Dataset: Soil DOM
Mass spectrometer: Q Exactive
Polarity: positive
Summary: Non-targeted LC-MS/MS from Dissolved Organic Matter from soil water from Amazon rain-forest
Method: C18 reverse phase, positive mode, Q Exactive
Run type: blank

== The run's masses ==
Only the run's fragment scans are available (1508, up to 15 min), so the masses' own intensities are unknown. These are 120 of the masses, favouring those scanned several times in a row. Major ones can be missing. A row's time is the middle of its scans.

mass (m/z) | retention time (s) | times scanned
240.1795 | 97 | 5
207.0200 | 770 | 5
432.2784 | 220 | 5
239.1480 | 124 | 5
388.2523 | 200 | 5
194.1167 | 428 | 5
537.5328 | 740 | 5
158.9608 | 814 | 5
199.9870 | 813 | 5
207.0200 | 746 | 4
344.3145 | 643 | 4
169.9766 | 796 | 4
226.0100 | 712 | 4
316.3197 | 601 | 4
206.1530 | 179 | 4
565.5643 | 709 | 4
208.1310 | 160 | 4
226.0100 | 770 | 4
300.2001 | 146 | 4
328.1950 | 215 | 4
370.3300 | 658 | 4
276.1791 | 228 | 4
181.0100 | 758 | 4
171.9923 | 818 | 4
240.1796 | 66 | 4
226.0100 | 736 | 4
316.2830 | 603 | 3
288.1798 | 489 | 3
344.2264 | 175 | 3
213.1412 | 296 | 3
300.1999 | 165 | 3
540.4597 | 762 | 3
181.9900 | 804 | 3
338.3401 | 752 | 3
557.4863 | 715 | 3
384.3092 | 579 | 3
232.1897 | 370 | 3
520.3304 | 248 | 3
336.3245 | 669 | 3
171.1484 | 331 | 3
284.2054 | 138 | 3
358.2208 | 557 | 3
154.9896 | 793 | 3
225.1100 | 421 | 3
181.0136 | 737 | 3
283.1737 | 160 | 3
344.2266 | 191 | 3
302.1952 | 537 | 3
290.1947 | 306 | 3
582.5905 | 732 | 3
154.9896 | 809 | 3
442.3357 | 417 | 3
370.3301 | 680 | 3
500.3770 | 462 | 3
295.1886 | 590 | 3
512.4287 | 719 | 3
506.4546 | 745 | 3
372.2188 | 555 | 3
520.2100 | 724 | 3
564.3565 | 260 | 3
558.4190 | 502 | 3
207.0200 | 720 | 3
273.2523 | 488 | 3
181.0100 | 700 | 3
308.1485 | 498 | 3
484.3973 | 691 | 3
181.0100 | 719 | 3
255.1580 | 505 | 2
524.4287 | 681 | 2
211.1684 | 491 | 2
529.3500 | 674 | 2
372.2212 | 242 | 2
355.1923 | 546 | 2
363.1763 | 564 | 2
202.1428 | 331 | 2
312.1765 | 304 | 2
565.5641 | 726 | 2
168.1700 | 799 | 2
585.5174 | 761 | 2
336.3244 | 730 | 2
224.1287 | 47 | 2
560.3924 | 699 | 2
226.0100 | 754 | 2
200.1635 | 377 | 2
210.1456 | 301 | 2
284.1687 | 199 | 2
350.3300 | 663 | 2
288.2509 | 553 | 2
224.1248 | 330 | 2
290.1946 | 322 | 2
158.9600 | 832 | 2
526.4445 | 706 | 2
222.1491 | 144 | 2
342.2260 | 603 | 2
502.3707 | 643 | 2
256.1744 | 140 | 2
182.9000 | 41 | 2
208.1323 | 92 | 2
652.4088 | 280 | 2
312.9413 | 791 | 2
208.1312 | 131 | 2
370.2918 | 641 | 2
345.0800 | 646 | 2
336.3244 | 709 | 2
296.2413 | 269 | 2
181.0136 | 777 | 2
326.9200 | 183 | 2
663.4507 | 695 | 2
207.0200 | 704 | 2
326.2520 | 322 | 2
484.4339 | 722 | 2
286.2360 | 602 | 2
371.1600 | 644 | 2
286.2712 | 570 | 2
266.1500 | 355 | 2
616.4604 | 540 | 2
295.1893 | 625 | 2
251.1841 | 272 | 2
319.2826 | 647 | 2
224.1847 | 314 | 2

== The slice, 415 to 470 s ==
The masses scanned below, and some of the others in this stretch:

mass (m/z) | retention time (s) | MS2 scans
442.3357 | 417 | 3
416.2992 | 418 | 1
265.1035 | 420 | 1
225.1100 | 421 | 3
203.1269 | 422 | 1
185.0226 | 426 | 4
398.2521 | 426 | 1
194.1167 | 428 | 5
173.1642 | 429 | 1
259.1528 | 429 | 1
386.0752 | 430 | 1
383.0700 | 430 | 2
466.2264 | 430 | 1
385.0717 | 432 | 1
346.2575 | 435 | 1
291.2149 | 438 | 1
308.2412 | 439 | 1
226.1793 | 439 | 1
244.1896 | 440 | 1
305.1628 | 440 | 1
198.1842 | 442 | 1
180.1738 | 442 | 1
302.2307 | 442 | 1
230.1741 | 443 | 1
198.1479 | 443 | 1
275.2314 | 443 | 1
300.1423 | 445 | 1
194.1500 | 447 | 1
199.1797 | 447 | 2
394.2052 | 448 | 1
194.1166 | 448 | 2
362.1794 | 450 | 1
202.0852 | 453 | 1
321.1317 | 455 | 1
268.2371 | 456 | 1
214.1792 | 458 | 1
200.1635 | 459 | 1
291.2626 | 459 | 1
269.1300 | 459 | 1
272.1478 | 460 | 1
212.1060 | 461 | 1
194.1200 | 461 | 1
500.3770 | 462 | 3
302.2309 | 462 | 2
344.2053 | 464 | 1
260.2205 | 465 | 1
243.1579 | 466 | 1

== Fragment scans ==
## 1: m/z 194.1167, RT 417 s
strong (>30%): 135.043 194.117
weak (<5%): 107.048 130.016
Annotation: Ion formula C11H16NO2+; adduct and structure open. Confidence 0.99.
Assigned peaks:
  m/z 107.048 C7H7O+ (loss of C4H9NO)
  m/z 135.043 C8H7O2+ (loss of C3H9N)
  m/z 194.117 C11H16NO2+ (precursor)

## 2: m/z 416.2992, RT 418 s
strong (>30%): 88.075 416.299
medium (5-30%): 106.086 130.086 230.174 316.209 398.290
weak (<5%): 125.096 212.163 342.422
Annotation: Ion formula probably C22H42NO6+. Confidence 0.57.
Assigned peaks:
  m/z 88.075 C4H10NO+
  m/z 106.086 C4H12NO2+
  m/z 130.086 C6H12NO2+
  m/z 212.163 C12H22NO2+
  m/z 230.174 C12H24NO3+
  m/z 316.209 C16H30NO5+
  m/z 416.299 C22H42NO6+ (precursor)

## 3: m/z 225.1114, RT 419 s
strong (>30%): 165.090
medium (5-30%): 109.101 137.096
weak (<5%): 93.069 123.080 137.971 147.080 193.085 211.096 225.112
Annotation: C12H17O4+; most likely C12H16O4 as [M+H]+. No structure assigned. Confidence 0.97.
Assigned peaks:
  m/z 109.101 C8H13+
  m/z 137.096 C9H13O+ (loss of C3H4O3)
  m/z 165.090 C10H13O2+ (loss of C2H4O2)
  m/z 225.112 C12H17O4+ (precursor)
Possible structures for C12H16O4 [M+H]+ (probability):
  COC(=O)C12CCC(C)(C(=O)C1=O)C2(C)C 25%
  CC(=O)OC1CC2C(=O)C(=O)C1(C)C2(C)C 25%
  methyl 5-methyl-2,6-dioxobicyclo[3.3.1]nonane-1-carboxylate, COC(=O)C12CCC(=O)C(C)(CCC1=O)C2 12%
  C=C(C)C1(C(=O)OC)CCC(=O)C(C)C1=O 9%
  not listed 29%

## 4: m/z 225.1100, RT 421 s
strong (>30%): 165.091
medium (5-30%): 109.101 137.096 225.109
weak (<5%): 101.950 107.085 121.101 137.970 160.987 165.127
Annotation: Low-mass fragments fit 165.091 C10H13O2+, 137.096 C9H13O+, 109.101 C8H13+.

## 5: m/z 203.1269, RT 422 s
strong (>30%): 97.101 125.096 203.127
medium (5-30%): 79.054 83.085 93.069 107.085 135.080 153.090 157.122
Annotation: [M+H]+ of C10H18O4; best candidate, uncertain: COC(=O)CCCCCCCC(=O)O. Confidence 0.66.
Assigned peaks:
  m/z 79.054 C6H7+
  m/z 83.085 C6H11+
  m/z 93.069 C7H9+
  m/z 97.101 C7H13+
  m/z 107.085 C8H11+
  m/z 125.096 C8H13O+ (loss of C2H6O3)
  m/z 135.080 C9H11O+
  m/z 153.090 C9H13O2+
  m/z 157.122 C9H17O2+ (loss of CH2O2)
  m/z 203.127 C10H19O4+ (precursor)
Possible structures for C10H18O4 [M+H]+ (probability):
  COC(=O)CCCCCCCC(=O)O 66%
  Sebacic acid, O=C(O)CCCCCCCCC(=O)O 9%
  not listed 25%

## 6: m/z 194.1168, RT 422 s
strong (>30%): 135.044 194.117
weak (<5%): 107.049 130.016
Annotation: Ion formula C11H16NO2+; adduct and structure open. Confidence 0.99.
Assigned peaks:
  m/z 107.049 C7H7O+ (loss of C4H9NO)
  m/z 135.044 C8H7O2+ (loss of C3H9N)
  m/z 194.117 C11H16NO2+ (precursor)

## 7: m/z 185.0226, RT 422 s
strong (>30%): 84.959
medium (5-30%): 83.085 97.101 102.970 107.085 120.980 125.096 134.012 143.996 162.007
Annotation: Likely calcium adduct ion: CaC5H9N2O3+. Confidence 0.93.

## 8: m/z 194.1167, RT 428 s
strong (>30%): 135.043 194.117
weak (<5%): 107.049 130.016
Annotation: Ion formula C11H16NO2+; adduct and structure open. Confidence 0.99.
Assigned peaks:
  m/z 107.049 C7H7O+ (loss of C4H9NO)
  m/z 135.043 C8H7O2+ (loss of C3H9N)
  m/z 194.117 C11H16NO2+ (precursor)

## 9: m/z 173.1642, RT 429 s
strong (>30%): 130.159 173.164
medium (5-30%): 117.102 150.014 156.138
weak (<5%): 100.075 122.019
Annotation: C9H21N2O+; most likely C9H20N2O as [M+H]+. No structure assigned. Confidence 0.99.
Assigned peaks:
  m/z 117.102 C5H13N2O+ (loss of C4H8)
  m/z 130.159 C8H20N+ (loss of HNCO)
  m/z 156.138 C9H18NO+ (loss of NH3)
  m/z 173.164 C9H21N2O+ (precursor)
Possible structures for C9H20N2O [M+H]+ (probability):
  1,1-dibutylurea, CCCCN(CCCC)C(N)=O 46%
  not listed 54%

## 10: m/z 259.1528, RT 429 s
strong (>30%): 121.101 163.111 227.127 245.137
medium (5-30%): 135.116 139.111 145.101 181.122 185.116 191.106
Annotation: C13H23O5+; most likely C13H22O5 as [M+H]+. No structure assigned. Confidence 0.96.
Assigned peaks:
  m/z 121.101 C9H13+
  m/z 135.116 C10H15+
  m/z 139.111 C9H15O+
  m/z 145.101 C11H13+
  m/z 163.111 C11H15O+
  m/z 181.122 C11H17O2+ (loss of C2H6O3)
  m/z 185.116 C10H17O3+ (loss of C3H6O2)
  m/z 191.106 C12H15O2+
  m/z 227.127 C12H19O4+ (loss of CH4O)
  m/z 245.137 C12H21O5+ (loss of CH2)

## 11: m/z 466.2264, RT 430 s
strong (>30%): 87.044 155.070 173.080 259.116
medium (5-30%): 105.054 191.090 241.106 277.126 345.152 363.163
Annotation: [M+NH4]+ of C20H32O11, probably CC(O)CC(=O)OC(C)CC(=O)OC(C)CC(=O)OC(C)CC(=O)OC(C)CC(=O)O. Confidence 0.74. Likely class: Carboxylic acids and derivatives.
Assigned peaks:
  m/z 87.044 C4H7O2+
  m/z 105.054 C4H9O3+
  m/z 155.070 C8H11O3+
  m/z 173.080 C8H13O4+
  m/z 191.090 C8H15O5+
  m/z 241.106 C12H17O5+
  m/z 259.116 C12H19O6+
  m/z 277.126 C12H21O7+
  m/z 363.163 C16H27O9+
Possible structures for C20H32O11 [M+NH4]+ (probability):
  CC(O)CC(=O)OC(C)CC(=O)OC(C)CC(=O)OC(C)CC(=O)OC(C)CC(=O)O 74%
  not listed 26%

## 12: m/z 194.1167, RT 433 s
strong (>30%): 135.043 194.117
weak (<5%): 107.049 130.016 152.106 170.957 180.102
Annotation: Ion formula C11H16NO2+; adduct and structure open. Confidence 1.00.
Assigned peaks:
  m/z 107.049 C7H7O+ (loss of C4H9NO)
  m/z 135.043 C8H7O2+ (loss of C3H9N)
  m/z 152.106 C9H14NO+ (loss of C2H2O)
  m/z 194.117 C11H16NO2+ (precursor)

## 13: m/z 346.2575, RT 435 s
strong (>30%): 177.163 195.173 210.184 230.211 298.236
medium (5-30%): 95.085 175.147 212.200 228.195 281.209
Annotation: Ion formula C18H36NO5+; adduct and structure open. Confidence 0.93.
Assigned peaks:
  m/z 95.085 C7H11+
  m/z 175.147 C13H19+
  m/z 177.163 C13H21+
  m/z 195.173 C13H23O+
  m/z 210.184 C13H24NO+
  m/z 212.200 C13H26NO+
  m/z 228.195 C13H26NO2+
  m/z 230.211 C13H28NO2+
  m/z 281.209 C17H29O3+
  m/z 298.236 C17H32NO3+ (loss of CH4O2)

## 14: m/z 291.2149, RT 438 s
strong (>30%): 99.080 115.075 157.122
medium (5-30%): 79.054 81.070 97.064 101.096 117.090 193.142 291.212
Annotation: C15H31O5+; most likely C15H30O5 as [M+H]+. No structure assigned. Confidence 0.90.
Assigned peaks:
  m/z 79.054 C6H7+
  m/z 81.070 C6H9+
  m/z 97.064 C6H9O+
  m/z 99.080 C6H11O+
  m/z 101.096 C6H13O+
  m/z 115.075 C6H11O2+
  m/z 117.090 C6H13O2+
  m/z 157.122 C9H17O2+
  m/z 193.142 C9H21O4+ (loss of C6H10O)
  m/z 291.212 C15H31O5+ (precursor)

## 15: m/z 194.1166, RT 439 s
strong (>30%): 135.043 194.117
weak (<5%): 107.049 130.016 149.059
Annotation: Ion formula C11H16NO2+; adduct and structure open. Confidence 0.99.
Assigned peaks:
  m/z 107.049 C7H7O+ (loss of C4H9NO)
  m/z 135.043 C8H7O2+ (loss of C3H9N)
  m/z 194.117 C11H16NO2+ (precursor)

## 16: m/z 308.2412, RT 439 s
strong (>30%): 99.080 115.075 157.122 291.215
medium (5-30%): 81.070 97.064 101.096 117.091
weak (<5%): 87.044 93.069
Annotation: Comes out with scan 14, and the two masses fit one molecule, C15H30O5, as [M+H]+ there and [M+NH4]+ here. The ion is then C15H34NO5+.
Assigned peaks:
  m/z 81.070 C6H9+
  m/z 97.064 C6H9O+
  m/z 99.080 C6H11O+
  m/z 101.096 C6H13O+
  m/z 115.075 C6H11O2+
  m/z 117.091 C6H13O2+
  m/z 157.122 C9H17O2+
  m/z 291.215 C15H31O5+ (loss of NH3)

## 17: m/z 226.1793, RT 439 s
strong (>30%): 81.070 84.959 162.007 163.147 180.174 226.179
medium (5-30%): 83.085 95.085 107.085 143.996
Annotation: Ion formula probably C13H24NO2+. Confidence 0.80.
Assigned peaks:
  m/z 81.070 C6H9+
  m/z 83.085 C6H11+
  m/z 95.085 C7H11+
  m/z 107.085 C8H11+
  m/z 163.147 C12H19+ (loss of CH5NO2)
  m/z 180.174 C12H22N+ (loss of CH2O2)
  m/z 226.179 C13H24NO2+ (precursor)

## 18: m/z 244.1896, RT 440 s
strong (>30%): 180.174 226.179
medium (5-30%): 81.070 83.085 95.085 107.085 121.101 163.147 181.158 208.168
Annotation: C13H26NO3+; most likely C13H25NO3 as [M+H]+. No structure assigned. Confidence 0.99. Likely class: Fatty Acyls.
Assigned peaks:
  m/z 81.070 C6H9+
  m/z 83.085 C6H11+
  m/z 95.085 C7H11+
  m/z 107.085 C8H11+
  m/z 121.101 C9H13+
  m/z 163.147 C12H19+
  m/z 180.174 C12H22N+ (loss of CH2O2 + H2O)
  m/z 181.158 C12H21O+ (loss of CH5NO2)
  m/z 208.168 C13H22NO+ (loss of 2 H2O)
  m/z 226.179 C13H24NO2+ (loss of H2O)
Possible structures for C13H25NO3 [M+H]+ (probability):
  13-amino-13-oxotridecanoic acid, NC(=O)CCCCCCCCCCCC(=O)O (in silico) 21%
  not listed 79%

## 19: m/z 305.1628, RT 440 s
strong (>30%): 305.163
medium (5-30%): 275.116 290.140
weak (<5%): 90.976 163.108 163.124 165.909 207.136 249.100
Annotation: C20H21N2O+; most likely C20H20N2O as [M+H]+. No structure assigned. A better scan would help confirm this. Confidence 0.82.
Assigned peaks:
  m/z 249.100 C16H13N2O+ (loss of C4H8)
  m/z 275.116 C18H15N2O+ (loss of C2H6)
  m/z 290.140 C19H18N2O+•
  m/z 305.163 C20H21N2O+ (precursor)
Possible structures for C20H20N2O [M+H]+ (probability):
  Cc1coc2c3ccc4c(c3c3[nH]cnc3c12)CCCC4(C)C 12%
  not listed 88%

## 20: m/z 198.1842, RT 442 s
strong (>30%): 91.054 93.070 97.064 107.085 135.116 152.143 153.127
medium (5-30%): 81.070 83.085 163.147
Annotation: C12H24NO+; most likely C12H23NO as [M+H]+. No structure assigned. Confidence 0.93.
Assigned peaks:
  m/z 81.070 C6H9+
  m/z 83.085 C6H11+
  m/z 91.054 C7H7+
  m/z 93.070 C7H9+
  m/z 97.064 C6H9O+
  m/z 107.085 C8H11+
  m/z 135.116 C10H15+
  m/z 152.143 C10H18N+ (loss of C2H6O)
  m/z 153.127 C10H17O+ (loss of C2H7N)
  m/z 163.147 C12H19+ (loss of H2O + NH3)

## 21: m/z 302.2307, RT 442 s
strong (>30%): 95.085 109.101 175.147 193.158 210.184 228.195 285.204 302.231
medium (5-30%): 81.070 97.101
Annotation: Ion formula C16H32NO4+; adduct and structure open. Confidence 0.93.
Assigned peaks:
  m/z 81.070 C6H9+
  m/z 95.085 C7H11+
  m/z 97.101 C7H13+
  m/z 109.101 C8H13+
  m/z 175.147 C13H19+
  m/z 193.158 C13H21O+
  m/z 210.184 C13H24NO+ (loss of C3H8O3)
  m/z 228.195 C13H26NO2+ (loss of C3H6O2)
  m/z 285.204 C16H29O4+ (loss of NH3)
  m/z 302.231 C16H32NO4+ (precursor)

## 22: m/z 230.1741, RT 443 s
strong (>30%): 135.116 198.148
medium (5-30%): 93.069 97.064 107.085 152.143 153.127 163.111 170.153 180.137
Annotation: Ion formula C12H24NO3+; adduct and structure open. Confidence 1.00.
Assigned peaks:
  m/z 93.069 C7H9+
  m/z 97.064 C6H9O+
  m/z 107.085 C8H11+
  m/z 135.116 C10H15+
  m/z 152.143 C10H18N+ (loss of C2H6O3)
  m/z 153.127 C10H17O+ (loss of C2H7NO2)
  m/z 163.111 C11H15O+
  m/z 170.153 C10H20NO+ (loss of C2H4O2)
  m/z 180.137 C11H18NO+
  m/z 198.148 C11H20NO2+ (loss of CH4O)

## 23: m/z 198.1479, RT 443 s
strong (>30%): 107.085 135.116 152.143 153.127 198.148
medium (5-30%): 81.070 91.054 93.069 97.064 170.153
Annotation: Ion formula C11H20NO2+; adduct and structure open. Confidence 1.00.
Assigned peaks:
  m/z 81.070 C6H9+
  m/z 91.054 C7H7+
  m/z 93.069 C7H9+
  m/z 97.064 C6H9O+
  m/z 107.085 C8H11+ (loss of C3H9NO2)
  m/z 135.116 C10H15+ (loss of CH5NO2)
  m/z 152.143 C10H18N+ (loss of CH2O2)
  m/z 153.127 C10H17O+ (loss of CH3NO)
  m/z 170.153 C10H20NO+ (loss of CO)
  m/z 198.148 C11H20NO2+ (precursor)

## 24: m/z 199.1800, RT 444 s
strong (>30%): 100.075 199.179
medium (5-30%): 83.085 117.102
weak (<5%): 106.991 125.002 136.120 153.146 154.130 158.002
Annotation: C11H23N2O+; most likely C11H22N2O as [M+H]+. No structure assigned. Confidence 0.95.
Assigned peaks:
  m/z 83.085 C6H11+
  m/z 100.075 C5H10NO+ (loss of C6H13N)
  m/z 117.102 C5H13N2O+ (loss of C6H10)
  m/z 199.179 C11H23N2O+ (precursor)

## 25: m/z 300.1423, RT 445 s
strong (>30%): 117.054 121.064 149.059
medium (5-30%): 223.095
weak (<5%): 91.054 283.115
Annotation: Ion formula C14H22NO6+; adduct and structure open. Confidence 0.99.
Assigned peaks:
  m/z 117.054 C5H9O3+
  m/z 121.064 C8H9O+
  m/z 149.059 C9H9O2+
  m/z 223.095 C12H15O4+ (loss of C2H7NO2)

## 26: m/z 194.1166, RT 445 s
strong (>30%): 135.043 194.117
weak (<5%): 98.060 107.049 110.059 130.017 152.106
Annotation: Ion formula C11H16NO2+; adduct and structure open. Confidence 1.00.
Assigned peaks:
  m/z 107.049 C7H7O+ (loss of C4H9NO)
  m/z 135.043 C8H7O2+ (loss of C3H9N)
  m/z 194.117 C11H16NO2+ (precursor)

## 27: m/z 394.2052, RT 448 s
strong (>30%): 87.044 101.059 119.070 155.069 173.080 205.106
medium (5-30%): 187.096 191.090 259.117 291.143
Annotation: C17H32NO9+; most likely C17H28O9 as [M+NH4]+. No structure assigned. Confidence 0.99. Likely class: Carboxylic acids and derivatives.
Assigned peaks:
  m/z 87.044 C4H7O2+
  m/z 101.059 C5H9O2+
  m/z 119.070 C5H11O3+
  m/z 155.069 C8H11O3+
  m/z 173.080 C8H13O4+
  m/z 187.096 C9H15O4+
  m/z 191.090 C8H15O5+
  m/z 205.106 C9H17O5+
  m/z 259.117 C12H19O6+
  m/z 291.143 C13H23O7+

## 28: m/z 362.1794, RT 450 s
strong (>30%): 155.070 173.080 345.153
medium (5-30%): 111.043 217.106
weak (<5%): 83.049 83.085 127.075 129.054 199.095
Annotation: [M+NH4]+ of C16H24O8; best candidate, uncertain: 1,4,11,14-tetraoxacycloicosane-5,10,15,20-tetrone, O=C1CCCCC(=O)OCCOC(=O)CCCCC(=O)OCCO1. Confidence 0.54. Likely class: Carboxylic acids and derivatives.
Assigned peaks:
  m/z 111.043 C6H7O2+
  m/z 155.070 C8H11O3+
  m/z 173.080 C8H13O4+
  m/z 217.106 C10H17O5+
  m/z 345.153 C16H25O8+ (loss of NH3)
Possible structures for C16H24O8 [M+NH4]+ (probability):
  1,4,11,14-tetraoxacycloicosane-5,10,15,20-tetrone, O=C1CCCCC(=O)OCCOC(=O)CCCCC(=O)OCCO1 54%
  1,6,11,16-tetraoxacycloicosane-2,5,12,15-tetrone, O=C1CCC(=O)OCCCCOC(=O)CCC(=O)OCCCCO1 3%
  not listed 43%

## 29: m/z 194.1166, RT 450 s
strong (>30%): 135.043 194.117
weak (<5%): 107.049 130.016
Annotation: Ion formula C11H16NO2+; adduct and structure open. Confidence 0.99.
Assigned peaks:
  m/z 107.049 C7H7O+ (loss of C4H9NO)
  m/z 135.043 C8H7O2+ (loss of C3H9N)
  m/z 194.117 C11H16NO2+ (precursor)

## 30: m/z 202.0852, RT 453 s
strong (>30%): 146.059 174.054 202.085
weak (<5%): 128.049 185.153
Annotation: C12H12NO2+; most likely C12H11NO2 as [M+H]+. No structure assigned. Confidence 0.89.
Assigned peaks:
  m/z 128.049 C9H6N+ (loss of C3H6O2)
  m/z 146.059 C9H8NO+ (loss of C3H4O)
  m/z 174.054 C10H8NO2+ (loss of C2H4)
  m/z 202.085 C12H12NO2+ (precursor)
Possible structures for C12H11NO2 [M+H]+ (probability):
  ethyl isoquinoline-3-carboxylate, CCOC(=O)c1cc2ccccc2cn1 10%
  not listed 90%

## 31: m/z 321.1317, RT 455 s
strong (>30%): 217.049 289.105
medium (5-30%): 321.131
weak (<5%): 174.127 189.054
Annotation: Ion formula probably C17H21O6+. Confidence 0.83.
Assigned peaks:
  m/z 217.049 C12H9O4+
  m/z 289.105 C16H17O5+ (loss of CH4O)
  m/z 321.131 C17H21O6+ (precursor)

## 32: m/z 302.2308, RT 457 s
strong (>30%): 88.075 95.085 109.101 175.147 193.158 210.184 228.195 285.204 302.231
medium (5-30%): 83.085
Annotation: Ion formula C16H32NO4+; adduct and structure open. Confidence 0.93.
Assigned peaks:
  m/z 83.085 C6H11+
  m/z 95.085 C7H11+
  m/z 109.101 C8H13+
  m/z 175.147 C13H19+
  m/z 193.158 C13H21O+
  m/z 210.184 C13H24NO+ (loss of C3H8O3)
  m/z 228.195 C13H26NO2+ (loss of C3H6O2)
  m/z 285.204 C16H29O4+ (loss of NH3)
  m/z 302.231 C16H32NO4+ (precursor)

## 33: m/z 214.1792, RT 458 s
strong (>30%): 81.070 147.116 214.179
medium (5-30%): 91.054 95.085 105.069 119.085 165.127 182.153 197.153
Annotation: Ion formula C12H24NO2+; adduct and structure open. Confidence 1.00.
Assigned peaks:
  m/z 81.070 C6H9+
  m/z 91.054 C7H7+
  m/z 95.085 C7H11+
  m/z 105.069 C8H9+
  m/z 119.085 C9H11+
  m/z 147.116 C11H15+
  m/z 165.127 C11H17O+
  m/z 182.153 C11H20NO+ (loss of CH4O)
  m/z 197.153 C12H21O2+ (loss of NH3)
  m/z 214.179 C12H24NO2+ (precursor)

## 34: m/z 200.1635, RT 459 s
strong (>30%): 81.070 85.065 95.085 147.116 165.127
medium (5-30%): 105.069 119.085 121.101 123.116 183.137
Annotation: Ion formula C11H22NO2+; adduct and structure open. Confidence 0.96.
Assigned peaks:
  m/z 81.070 C6H9+
  m/z 85.065 C5H9O+
  m/z 95.085 C7H11+
  m/z 105.069 C8H9+
  m/z 119.085 C9H11+
  m/z 121.101 C9H13+
  m/z 123.116 C9H15+ (loss of C2H7NO2)
  m/z 147.116 C11H15+ (loss of 2 H2O + NH3)
  m/z 165.127 C11H17O+ (loss of H2O + NH3)
  m/z 183.137 C11H19O2+ (loss of NH3)

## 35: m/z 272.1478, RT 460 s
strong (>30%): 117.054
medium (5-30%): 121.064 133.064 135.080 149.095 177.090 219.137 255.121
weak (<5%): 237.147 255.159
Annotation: C13H22NO5+; most likely C13H18O5 as [M+NH4]+. No structure assigned. Confidence 0.98.
Assigned peaks:
  m/z 117.054 C5H9O3+
  m/z 121.064 C8H9O+
  m/z 133.064 C9H9O+
  m/z 135.080 C9H11O+
  m/z 149.095 C10H13O+
  m/z 177.090 C11H13O2+
  m/z 255.121 C13H19O5+ (loss of NH3)

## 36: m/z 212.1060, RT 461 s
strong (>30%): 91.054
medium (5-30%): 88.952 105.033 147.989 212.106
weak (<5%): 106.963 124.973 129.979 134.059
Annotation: Ion formula C14H14NO+; adduct and structure open. Confidence 1.00. Likely class: Benzene and substituted derivatives.
Assigned peaks:
  m/z 91.054 C7H7+
  m/z 105.033 C7H5O+
  m/z 212.106 C14H14NO+ (precursor)

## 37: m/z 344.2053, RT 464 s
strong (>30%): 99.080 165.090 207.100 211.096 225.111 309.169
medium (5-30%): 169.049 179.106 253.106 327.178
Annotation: C17H30NO6+; most likely C17H26O6 as [M+NH4]+. No structure assigned. Confidence 0.98.
Assigned peaks:
  m/z 99.080 C6H11O+
  m/z 165.090 C10H13O2+
  m/z 169.049 C8H9O4+
  m/z 179.106 C11H15O2+
  m/z 211.096 C11H15O4+
  m/z 225.111 C12H17O4+
  m/z 327.178 C17H27O6+ (loss of NH3)

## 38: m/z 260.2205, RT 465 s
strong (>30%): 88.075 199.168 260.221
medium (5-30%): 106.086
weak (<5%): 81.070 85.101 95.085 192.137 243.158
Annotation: C14H30NO3+; most likely C14H29NO3 as [M+H]+. No structure assigned. Confidence 0.99.
Assigned peaks:
  m/z 88.075 C4H10NO+
  m/z 106.086 C4H12NO2+
  m/z 199.168 C12H23O2+ (loss of C2H7NO)
  m/z 260.221 C14H30NO3+ (precursor)

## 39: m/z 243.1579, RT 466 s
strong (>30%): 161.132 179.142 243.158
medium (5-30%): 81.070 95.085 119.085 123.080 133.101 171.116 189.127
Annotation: A weak lead: FA 13:2;O2, C13H22O4, [M+H]+. Confidence 0.51.
Assigned peaks:
  m/z 81.070 C6H9+
  m/z 95.085 C7H11+
  m/z 119.085 C9H11+
  m/z 123.080 C8H11O+
  m/z 133.101 C10H13+
  m/z 161.132 C12H17+
  m/z 171.116 C13H15+
  m/z 179.142 C12H19O+ (loss of CH2O2 + H2O)
  m/z 189.127 C13H17O+ (loss of 3 H2O)
  m/z 243.158 C13H23O4+ (precursor)

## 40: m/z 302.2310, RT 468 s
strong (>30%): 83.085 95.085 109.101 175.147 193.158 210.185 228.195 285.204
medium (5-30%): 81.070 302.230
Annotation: Ion formula C16H32NO4+; adduct and structure open. Confidence 0.93.
Assigned peaks:
  m/z 81.070 C6H9+
  m/z 83.085 C6H11+
  m/z 95.085 C7H11+
  m/z 109.101 C8H13+
  m/z 175.147 C13H19+
  m/z 193.158 C13H21O+
  m/z 210.185 C13H24NO+ (loss of C3H8O3)
  m/z 228.195 C13H26NO2+ (loss of C3H6O2)
  m/z 285.204 C16H29O4+ (loss of NH3)
  m/z 302.230 C16H32NO4+ (precursor)

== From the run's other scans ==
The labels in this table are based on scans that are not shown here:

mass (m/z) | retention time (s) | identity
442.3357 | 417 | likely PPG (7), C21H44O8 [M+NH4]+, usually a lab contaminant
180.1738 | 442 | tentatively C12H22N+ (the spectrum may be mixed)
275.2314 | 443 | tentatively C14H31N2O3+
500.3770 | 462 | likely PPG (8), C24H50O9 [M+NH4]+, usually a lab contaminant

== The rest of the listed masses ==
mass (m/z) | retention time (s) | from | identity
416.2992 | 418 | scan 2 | tentatively C22H42NO6+
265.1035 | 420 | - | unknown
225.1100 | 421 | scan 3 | probably C12H16O4 [M+H]+
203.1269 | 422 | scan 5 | tentatively COC(=O)CCCCCCCC(=O)O, C10H18O4 [M+H]+
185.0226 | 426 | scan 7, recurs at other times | probably a calcium adduct ion (perhaps background, or a peak's tail)
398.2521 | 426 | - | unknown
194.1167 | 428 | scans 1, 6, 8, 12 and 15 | C11H16NO2+
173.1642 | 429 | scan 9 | probably C9H20N2O [M+H]+
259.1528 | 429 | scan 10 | probably C13H22O5 [M+H]+
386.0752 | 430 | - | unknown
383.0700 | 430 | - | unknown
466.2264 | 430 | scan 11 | likely CC(O)CC(=O)OC(C)CC(=O)OC(C)CC(=O)OC(C)CC(=O)OC(C)CC(=O)O, C20H32O11 [M+NH4]+
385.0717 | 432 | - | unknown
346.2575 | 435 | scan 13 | C18H36NO5+
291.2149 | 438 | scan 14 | probably C15H30O5 [M+H]+
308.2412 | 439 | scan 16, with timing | probably [M+NH4]+ of the molecule that gives 291.2149 (C15H30O5)
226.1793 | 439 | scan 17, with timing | probably [M+H-H2O]+ of the molecule that gives 244.1896 (C13H25NO3)
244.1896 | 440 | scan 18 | probably C13H25NO3 [M+H]+
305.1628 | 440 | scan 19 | probably C20H20N2O [M+H]+
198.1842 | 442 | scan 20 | probably C12H23NO [M+H]+
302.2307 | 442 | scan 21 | C16H32NO4+
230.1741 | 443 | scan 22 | C12H24NO3+
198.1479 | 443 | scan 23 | C11H20NO2+
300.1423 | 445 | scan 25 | C14H22NO6+
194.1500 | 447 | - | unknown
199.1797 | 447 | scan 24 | probably C11H22N2O [M+H]+
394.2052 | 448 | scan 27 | probably C17H28O9 [M+NH4]+
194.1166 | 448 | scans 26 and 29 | C11H16NO2+
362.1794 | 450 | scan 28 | tentatively 1,4,11,14-tetraoxacycloicosane-5,10,15,20-tetrone, C16H24O8 [M+NH4]+, usually a lab contaminant
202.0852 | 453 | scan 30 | probably C12H11NO2 [M+H]+
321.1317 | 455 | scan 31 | tentatively C17H21O6+
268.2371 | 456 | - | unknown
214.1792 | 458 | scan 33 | C12H24NO2+
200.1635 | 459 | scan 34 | C11H22NO2+
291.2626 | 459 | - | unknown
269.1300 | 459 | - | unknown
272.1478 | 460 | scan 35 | probably C13H18O5 [M+NH4]+
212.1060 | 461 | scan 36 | C14H14NO+
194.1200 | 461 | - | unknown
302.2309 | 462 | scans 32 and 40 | C16H32NO4+
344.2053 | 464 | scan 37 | probably C17H26O6 [M+NH4]+
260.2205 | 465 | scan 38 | probably C14H29NO3 [M+H]+
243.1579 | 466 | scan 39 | tentatively FA 13:2;O2, C13H22O4 [M+H]+

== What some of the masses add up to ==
- At 438 s, 2 masses probably come from one molecule, C15H30O5: 291.2149 [M+H]+ and 308.2412 [M+NH4]+.
- At 440 s, 2 masses probably come from one molecule, C13H25NO3: 244.1896 [M+H]+ and 226.1793 [M+H-H2O]+.